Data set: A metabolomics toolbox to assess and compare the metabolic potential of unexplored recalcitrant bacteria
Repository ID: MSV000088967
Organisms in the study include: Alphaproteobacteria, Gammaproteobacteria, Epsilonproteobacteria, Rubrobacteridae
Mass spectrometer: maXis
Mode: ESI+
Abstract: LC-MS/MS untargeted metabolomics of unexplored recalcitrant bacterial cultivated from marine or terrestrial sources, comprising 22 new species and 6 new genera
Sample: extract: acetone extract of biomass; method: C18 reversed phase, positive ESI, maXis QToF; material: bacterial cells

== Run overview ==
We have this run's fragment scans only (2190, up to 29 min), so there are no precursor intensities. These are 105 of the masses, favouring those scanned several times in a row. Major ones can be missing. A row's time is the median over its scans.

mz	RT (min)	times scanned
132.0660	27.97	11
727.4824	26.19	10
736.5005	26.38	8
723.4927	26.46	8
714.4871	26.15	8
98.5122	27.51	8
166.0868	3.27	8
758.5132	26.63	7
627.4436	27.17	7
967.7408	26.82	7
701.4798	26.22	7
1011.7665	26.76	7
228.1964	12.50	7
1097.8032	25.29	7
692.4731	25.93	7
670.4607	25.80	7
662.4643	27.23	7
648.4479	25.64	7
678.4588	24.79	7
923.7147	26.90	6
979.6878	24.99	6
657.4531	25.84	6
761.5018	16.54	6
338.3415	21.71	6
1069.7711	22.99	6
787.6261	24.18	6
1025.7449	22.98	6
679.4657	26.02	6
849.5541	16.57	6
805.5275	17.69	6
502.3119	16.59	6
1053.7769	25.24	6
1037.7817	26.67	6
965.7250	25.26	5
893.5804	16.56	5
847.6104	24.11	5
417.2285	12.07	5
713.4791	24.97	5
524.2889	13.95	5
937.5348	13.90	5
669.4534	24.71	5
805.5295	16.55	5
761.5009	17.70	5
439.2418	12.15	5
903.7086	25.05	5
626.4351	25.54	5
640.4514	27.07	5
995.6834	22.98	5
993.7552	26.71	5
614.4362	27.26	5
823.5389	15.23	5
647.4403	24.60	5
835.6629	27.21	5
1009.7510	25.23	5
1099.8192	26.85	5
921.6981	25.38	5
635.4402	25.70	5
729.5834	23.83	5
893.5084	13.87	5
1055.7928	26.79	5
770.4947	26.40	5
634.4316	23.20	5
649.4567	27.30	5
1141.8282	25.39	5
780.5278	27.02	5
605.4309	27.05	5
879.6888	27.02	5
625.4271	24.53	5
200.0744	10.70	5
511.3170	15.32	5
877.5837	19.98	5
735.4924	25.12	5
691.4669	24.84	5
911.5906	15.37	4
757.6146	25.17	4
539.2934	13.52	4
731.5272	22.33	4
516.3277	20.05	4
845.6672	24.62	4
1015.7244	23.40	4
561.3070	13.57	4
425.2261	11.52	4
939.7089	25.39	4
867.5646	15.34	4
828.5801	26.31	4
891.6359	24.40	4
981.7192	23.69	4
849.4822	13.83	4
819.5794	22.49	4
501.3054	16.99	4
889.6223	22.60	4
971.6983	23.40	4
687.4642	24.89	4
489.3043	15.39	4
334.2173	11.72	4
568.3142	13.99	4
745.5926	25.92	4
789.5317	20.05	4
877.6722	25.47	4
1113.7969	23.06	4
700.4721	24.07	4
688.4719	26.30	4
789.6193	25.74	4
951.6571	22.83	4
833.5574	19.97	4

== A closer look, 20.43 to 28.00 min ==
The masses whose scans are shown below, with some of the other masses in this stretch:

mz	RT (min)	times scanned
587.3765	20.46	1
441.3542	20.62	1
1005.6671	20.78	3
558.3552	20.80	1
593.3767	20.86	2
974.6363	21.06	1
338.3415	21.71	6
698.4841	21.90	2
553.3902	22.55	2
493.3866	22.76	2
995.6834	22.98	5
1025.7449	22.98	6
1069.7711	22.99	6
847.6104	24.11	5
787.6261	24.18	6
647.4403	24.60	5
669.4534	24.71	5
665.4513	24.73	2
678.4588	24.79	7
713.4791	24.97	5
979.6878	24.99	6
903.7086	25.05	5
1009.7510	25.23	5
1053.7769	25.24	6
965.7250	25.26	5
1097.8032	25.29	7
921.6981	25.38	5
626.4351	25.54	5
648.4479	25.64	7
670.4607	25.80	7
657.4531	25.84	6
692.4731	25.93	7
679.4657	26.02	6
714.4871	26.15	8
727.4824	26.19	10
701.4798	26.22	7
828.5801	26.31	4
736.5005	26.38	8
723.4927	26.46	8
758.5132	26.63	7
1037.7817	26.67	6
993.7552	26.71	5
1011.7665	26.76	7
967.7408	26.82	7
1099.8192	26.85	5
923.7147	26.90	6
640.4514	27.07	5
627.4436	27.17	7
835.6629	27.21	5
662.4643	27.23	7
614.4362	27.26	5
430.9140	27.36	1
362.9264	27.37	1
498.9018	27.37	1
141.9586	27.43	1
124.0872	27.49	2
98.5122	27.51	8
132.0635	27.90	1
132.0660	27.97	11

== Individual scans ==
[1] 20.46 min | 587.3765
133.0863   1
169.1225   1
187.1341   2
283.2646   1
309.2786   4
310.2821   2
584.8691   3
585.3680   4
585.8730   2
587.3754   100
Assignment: By mass alone: 133.0863 C6H13O3+. Often a marker: 133.0863 (polyethylene glycol unit); isomers are possible. Formula: undetermined. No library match.

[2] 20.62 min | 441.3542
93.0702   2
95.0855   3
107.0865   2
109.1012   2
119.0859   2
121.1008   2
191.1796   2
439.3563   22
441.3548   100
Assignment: By mass alone: 121.1008 C9H13+, 119.0859 C9H11+, 109.1012 C8H13+, 107.0865 C8H11+, 95.0855 C7H11+, 93.0702 C7H9+. Formula: undetermined. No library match.

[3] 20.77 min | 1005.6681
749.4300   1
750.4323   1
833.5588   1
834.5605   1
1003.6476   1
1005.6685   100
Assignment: Ion formula probably C60H93O12+. Estimated probability 0.87.
Chance of each structure for C60H92O12 [M+H]+: CCCCCCCCCCCCCCCC(=O)OCC(COC(=O)CCCCCCCCCCCCCCC)OC(=O)Cc1ccc(OC(=O)CCC(C)=CCc2c(O)c3c(c(C)c2OC)COC3=O)cc1, p=0.33 | not listed, p=0.67
Assigned peaks: 749.4300: C44H61O10+ | 833.5588: C51H77O9+ | 834.5605: C51H78O9+• | 1005.6685: C60H93O12+ (precursor)

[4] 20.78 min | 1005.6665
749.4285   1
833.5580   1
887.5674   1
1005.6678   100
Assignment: Ion formula probably C60H93O12+. This scan alone may not settle the call. Estimated probability 0.85.
Chance of each structure for C60H92O12 [M+H]+: CCCCCCCCCCCCCCCC(=O)OCC(COC(=O)CCCCCCCCCCCCCCC)OC(=O)Cc1ccc(OC(=O)CCC(C)=CCc2c(O)c3c(c(C)c2OC)COC3=O)cc1, p=0.27 | not listed, p=0.73
Assigned peaks: 749.4285: C44H61O10+ | 833.5580: C51H77O9+ | 887.5674: C54H79O10+ | 1005.6678: C60H93O12+ (precursor)

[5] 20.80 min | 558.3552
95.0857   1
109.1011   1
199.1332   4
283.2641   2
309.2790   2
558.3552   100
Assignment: Formula candidates: C29H53NO7P+, score 0.56. If right, neutral C29H52NO7P, [M+H]+. Assuming C29H53NO7P+: fragments: 309.2790 C20H37O2+, 283.2641 C18H35O2+, 199.1332 C11H19O3+, 109.1011 C8H13+, 95.0857 C7H11+. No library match.

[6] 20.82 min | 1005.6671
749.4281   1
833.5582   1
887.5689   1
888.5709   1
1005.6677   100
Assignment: Ion formula probably C60H93O12+. This scan alone may not settle the call. Estimated probability 0.85.
Chance of each structure for C60H92O12 [M+H]+: CCCCCCCCCCCCCCCC(=O)OCC(COC(=O)CCCCCCCCCCCCCCC)OC(=O)Cc1ccc(OC(=O)CCC(C)=CCc2c(O)c3c(c(C)c2OC)COC3=O)cc1, p=0.27 | not listed, p=0.73
Assigned peaks: 749.4281: C44H61O10+ | 833.5582: C51H77O9+ | 887.5689: C54H79O10+ | 888.5709: C54H80O10+• | 1005.6677: C60H93O12+ (precursor)

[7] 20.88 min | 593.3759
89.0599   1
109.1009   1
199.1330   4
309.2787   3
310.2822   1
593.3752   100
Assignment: By mass alone: 109.1009 C8H13+, 89.0599 C4H9O2+. Formula: undetermined. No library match.

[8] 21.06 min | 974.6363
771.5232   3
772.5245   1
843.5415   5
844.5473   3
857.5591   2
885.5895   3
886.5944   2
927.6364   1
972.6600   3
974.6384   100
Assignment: Formula: undetermined. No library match.

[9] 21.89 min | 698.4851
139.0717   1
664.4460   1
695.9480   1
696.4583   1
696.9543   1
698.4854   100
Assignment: Ion formula probably C38H68NO10+.

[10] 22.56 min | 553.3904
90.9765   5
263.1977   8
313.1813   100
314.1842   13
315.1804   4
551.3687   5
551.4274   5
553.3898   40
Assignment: Likely formula C30H58O5S ([M+Na]+, ion C30H58NaO5S+). Estimated probability 0.71.
Chance of each structure for C30H58O5S [M+Na]+: Didodecyl 3,3'-sulphinylbispropionate, CCCCCCCCCCCCOC(=O)CC[S+]([O-])CCC(=O)OCCCCCCCCCCCC, p=0.37 | not listed, p=0.63
Assigned peaks: 263.1977: C15H28NaO2+ | 313.1813: C15H30NaO3S+ | 553.3898: C30H58NaO5S+ (precursor)

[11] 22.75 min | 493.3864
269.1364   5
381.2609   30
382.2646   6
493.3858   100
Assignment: Likely formula C28H54O5 ([M+Na]+, ion C28H54NaO5+). Estimated probability 0.84.
Chance of each structure for C28H54O5 [M+Na]+: 2-ethylhexyl 6-[6-(2-ethylhexoxy)-6-oxohexoxy]hexanoate, CCCCC(CC)COC(=O)CCCCCOCCCCCC(=O)OCC(CC)CCCC, p=0.21 | CCCCC(CC)COC(=O)CC(OCC(CC)CCCC)C(=O)OCC(CC)CCCC (in silico), p=0.03 | not listed, p=0.76
Assigned peaks: 269.1364: C12H22NaO5+ | 381.2609: C20H38NaO5+ | 493.3858: C28H54NaO5+ (precursor)

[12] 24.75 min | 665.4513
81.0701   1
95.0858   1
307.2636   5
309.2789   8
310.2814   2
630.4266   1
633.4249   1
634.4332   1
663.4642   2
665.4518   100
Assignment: Mass differences fit CH4O to 633.4249. By mass alone: 95.0858 C7H11+, 81.0701 C6H9+. Formula: undetermined. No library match.

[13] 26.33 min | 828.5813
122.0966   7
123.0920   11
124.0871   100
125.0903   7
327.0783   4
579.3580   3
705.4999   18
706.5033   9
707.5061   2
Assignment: By mass alone: 123.0920 C7H11N2+, 122.0966 C8H12N+. Formula: undetermined. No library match.

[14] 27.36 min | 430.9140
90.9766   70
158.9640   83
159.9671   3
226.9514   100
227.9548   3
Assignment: Likely salt cluster ion. Estimated probability 0.84.

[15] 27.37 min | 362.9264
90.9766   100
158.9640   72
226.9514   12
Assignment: Likely salt cluster ion. Estimated probability 0.94.

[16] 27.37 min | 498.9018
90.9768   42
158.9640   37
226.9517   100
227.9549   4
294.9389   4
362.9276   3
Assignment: Likely salt cluster ion. Estimated probability 0.96.

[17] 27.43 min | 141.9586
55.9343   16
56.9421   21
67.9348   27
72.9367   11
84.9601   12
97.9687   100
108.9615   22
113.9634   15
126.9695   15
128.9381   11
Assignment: Likely inorganic or metal-containing ion. Estimated probability 0.80.

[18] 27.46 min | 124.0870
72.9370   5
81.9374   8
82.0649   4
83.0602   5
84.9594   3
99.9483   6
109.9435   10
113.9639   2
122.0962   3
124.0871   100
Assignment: Ion formula probably C6H10N3+. This spectrum alone may not be enough to confirm it.

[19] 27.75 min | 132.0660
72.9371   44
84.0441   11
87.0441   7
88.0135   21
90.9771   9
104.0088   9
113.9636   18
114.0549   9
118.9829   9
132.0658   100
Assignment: Ion formula probably C5H10NO3+. This scan alone may not settle the call.

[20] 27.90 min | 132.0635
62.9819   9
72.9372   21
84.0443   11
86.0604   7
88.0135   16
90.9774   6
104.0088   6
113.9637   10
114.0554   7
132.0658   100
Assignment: Likely formula C5H9NO3 ([M+H]+, ion C5H10NO3+).

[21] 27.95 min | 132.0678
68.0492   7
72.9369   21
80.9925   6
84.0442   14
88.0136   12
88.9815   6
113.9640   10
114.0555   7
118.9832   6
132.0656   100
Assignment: Likely formula C5H9NO3 ([M+H]+, ion C5H10NO3+).

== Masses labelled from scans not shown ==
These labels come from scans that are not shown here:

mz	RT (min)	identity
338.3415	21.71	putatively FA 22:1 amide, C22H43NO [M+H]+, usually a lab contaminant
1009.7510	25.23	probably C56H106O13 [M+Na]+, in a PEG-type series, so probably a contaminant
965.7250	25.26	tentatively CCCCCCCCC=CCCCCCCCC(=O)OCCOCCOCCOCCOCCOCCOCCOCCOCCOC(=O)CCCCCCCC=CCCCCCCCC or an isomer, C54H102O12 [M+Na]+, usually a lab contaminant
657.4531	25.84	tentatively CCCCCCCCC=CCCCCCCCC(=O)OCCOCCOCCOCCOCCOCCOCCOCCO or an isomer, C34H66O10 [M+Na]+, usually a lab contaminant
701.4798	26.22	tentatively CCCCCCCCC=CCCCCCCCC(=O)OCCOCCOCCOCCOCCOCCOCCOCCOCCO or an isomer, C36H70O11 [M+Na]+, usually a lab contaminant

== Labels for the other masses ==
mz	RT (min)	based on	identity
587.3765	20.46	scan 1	unlabelled
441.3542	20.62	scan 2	unlabelled
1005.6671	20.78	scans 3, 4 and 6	tentatively C60H93O12+, in a PEG-type series, so probably a contaminant
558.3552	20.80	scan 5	unlabelled
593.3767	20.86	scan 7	unlabelled
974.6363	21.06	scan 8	unlabelled
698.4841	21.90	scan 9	tentatively C38H68NO10+
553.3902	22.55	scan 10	probably C30H58O5S [M+Na]+
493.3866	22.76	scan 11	probably C28H54O5 [M+Na]+
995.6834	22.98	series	probably an ethoxylated polymer, in a series with steps of C2H4O
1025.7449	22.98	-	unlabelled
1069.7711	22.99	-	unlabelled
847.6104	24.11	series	probably an ethoxylated polymer, in a series with steps of C2H4O
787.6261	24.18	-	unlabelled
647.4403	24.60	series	probably an ethoxylated polymer, in a series with steps of C2H4O
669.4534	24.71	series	probably an ethoxylated polymer, in a series with steps of C2H4O
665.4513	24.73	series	probably an ethoxylated polymer, in a series with steps of C2H4O
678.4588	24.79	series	probably an ethoxylated polymer, in a series with steps of C2H4O
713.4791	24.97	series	probably an ethoxylated polymer, in a series with steps of C2H4O
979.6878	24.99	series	probably an ethoxylated polymer, in a series with steps of C2H4O
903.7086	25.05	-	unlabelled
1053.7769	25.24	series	probably an ethoxylated polymer, in a series with steps of C2H4O
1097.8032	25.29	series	probably an ethoxylated polymer, in a series with steps of C2H4O
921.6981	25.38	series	probably an ethoxylated polymer, in a series with steps of C2H4O
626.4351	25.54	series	probably an ethoxylated polymer, in a series with steps of C2H4O
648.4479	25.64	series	probably an ethoxylated polymer, in a series with steps of C2H4O
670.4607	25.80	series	probably an ethoxylated polymer, in a series with steps of C2H4O
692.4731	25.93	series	probably an ethoxylated polymer, in a series with steps of C2H4O
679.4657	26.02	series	probably an ethoxylated polymer, in a series with steps of C2H4O
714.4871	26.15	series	probably an ethoxylated polymer, in a series with steps of C2H4O
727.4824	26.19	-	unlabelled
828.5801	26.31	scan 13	unlabelled
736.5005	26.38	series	probably an ethoxylated polymer, in a series with steps of C2H4O
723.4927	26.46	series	probably an ethoxylated polymer, in a series with steps of C2H4O
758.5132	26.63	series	probably an ethoxylated polymer, in a series with steps of C2H4O
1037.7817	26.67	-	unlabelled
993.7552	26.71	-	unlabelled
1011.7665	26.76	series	probably an ethoxylated polymer, in a series with steps of C2H4O
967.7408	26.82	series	probably an ethoxylated polymer, in a series with steps of C2H4O
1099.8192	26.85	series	probably an ethoxylated polymer, in a series with steps of C2H4O
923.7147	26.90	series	probably an ethoxylated polymer, in a series with steps of C2H4O
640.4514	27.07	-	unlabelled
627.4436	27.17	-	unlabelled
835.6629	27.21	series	probably an ethoxylated polymer, in a series with steps of C2H4O
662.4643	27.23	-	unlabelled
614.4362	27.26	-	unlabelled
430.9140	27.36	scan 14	probably a salt cluster ion
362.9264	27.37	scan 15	probably a salt cluster ion
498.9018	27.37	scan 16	probably a salt cluster ion
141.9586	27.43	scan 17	probably an inorganic or metal-containing ion
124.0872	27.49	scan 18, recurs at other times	tentatively C6H10N3+ (perhaps background, or a peak's tail)
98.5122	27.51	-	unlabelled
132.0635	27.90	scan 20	probably C5H9NO3 [M+H]+
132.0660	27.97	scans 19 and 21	probably C5H9NO3 [M+H]+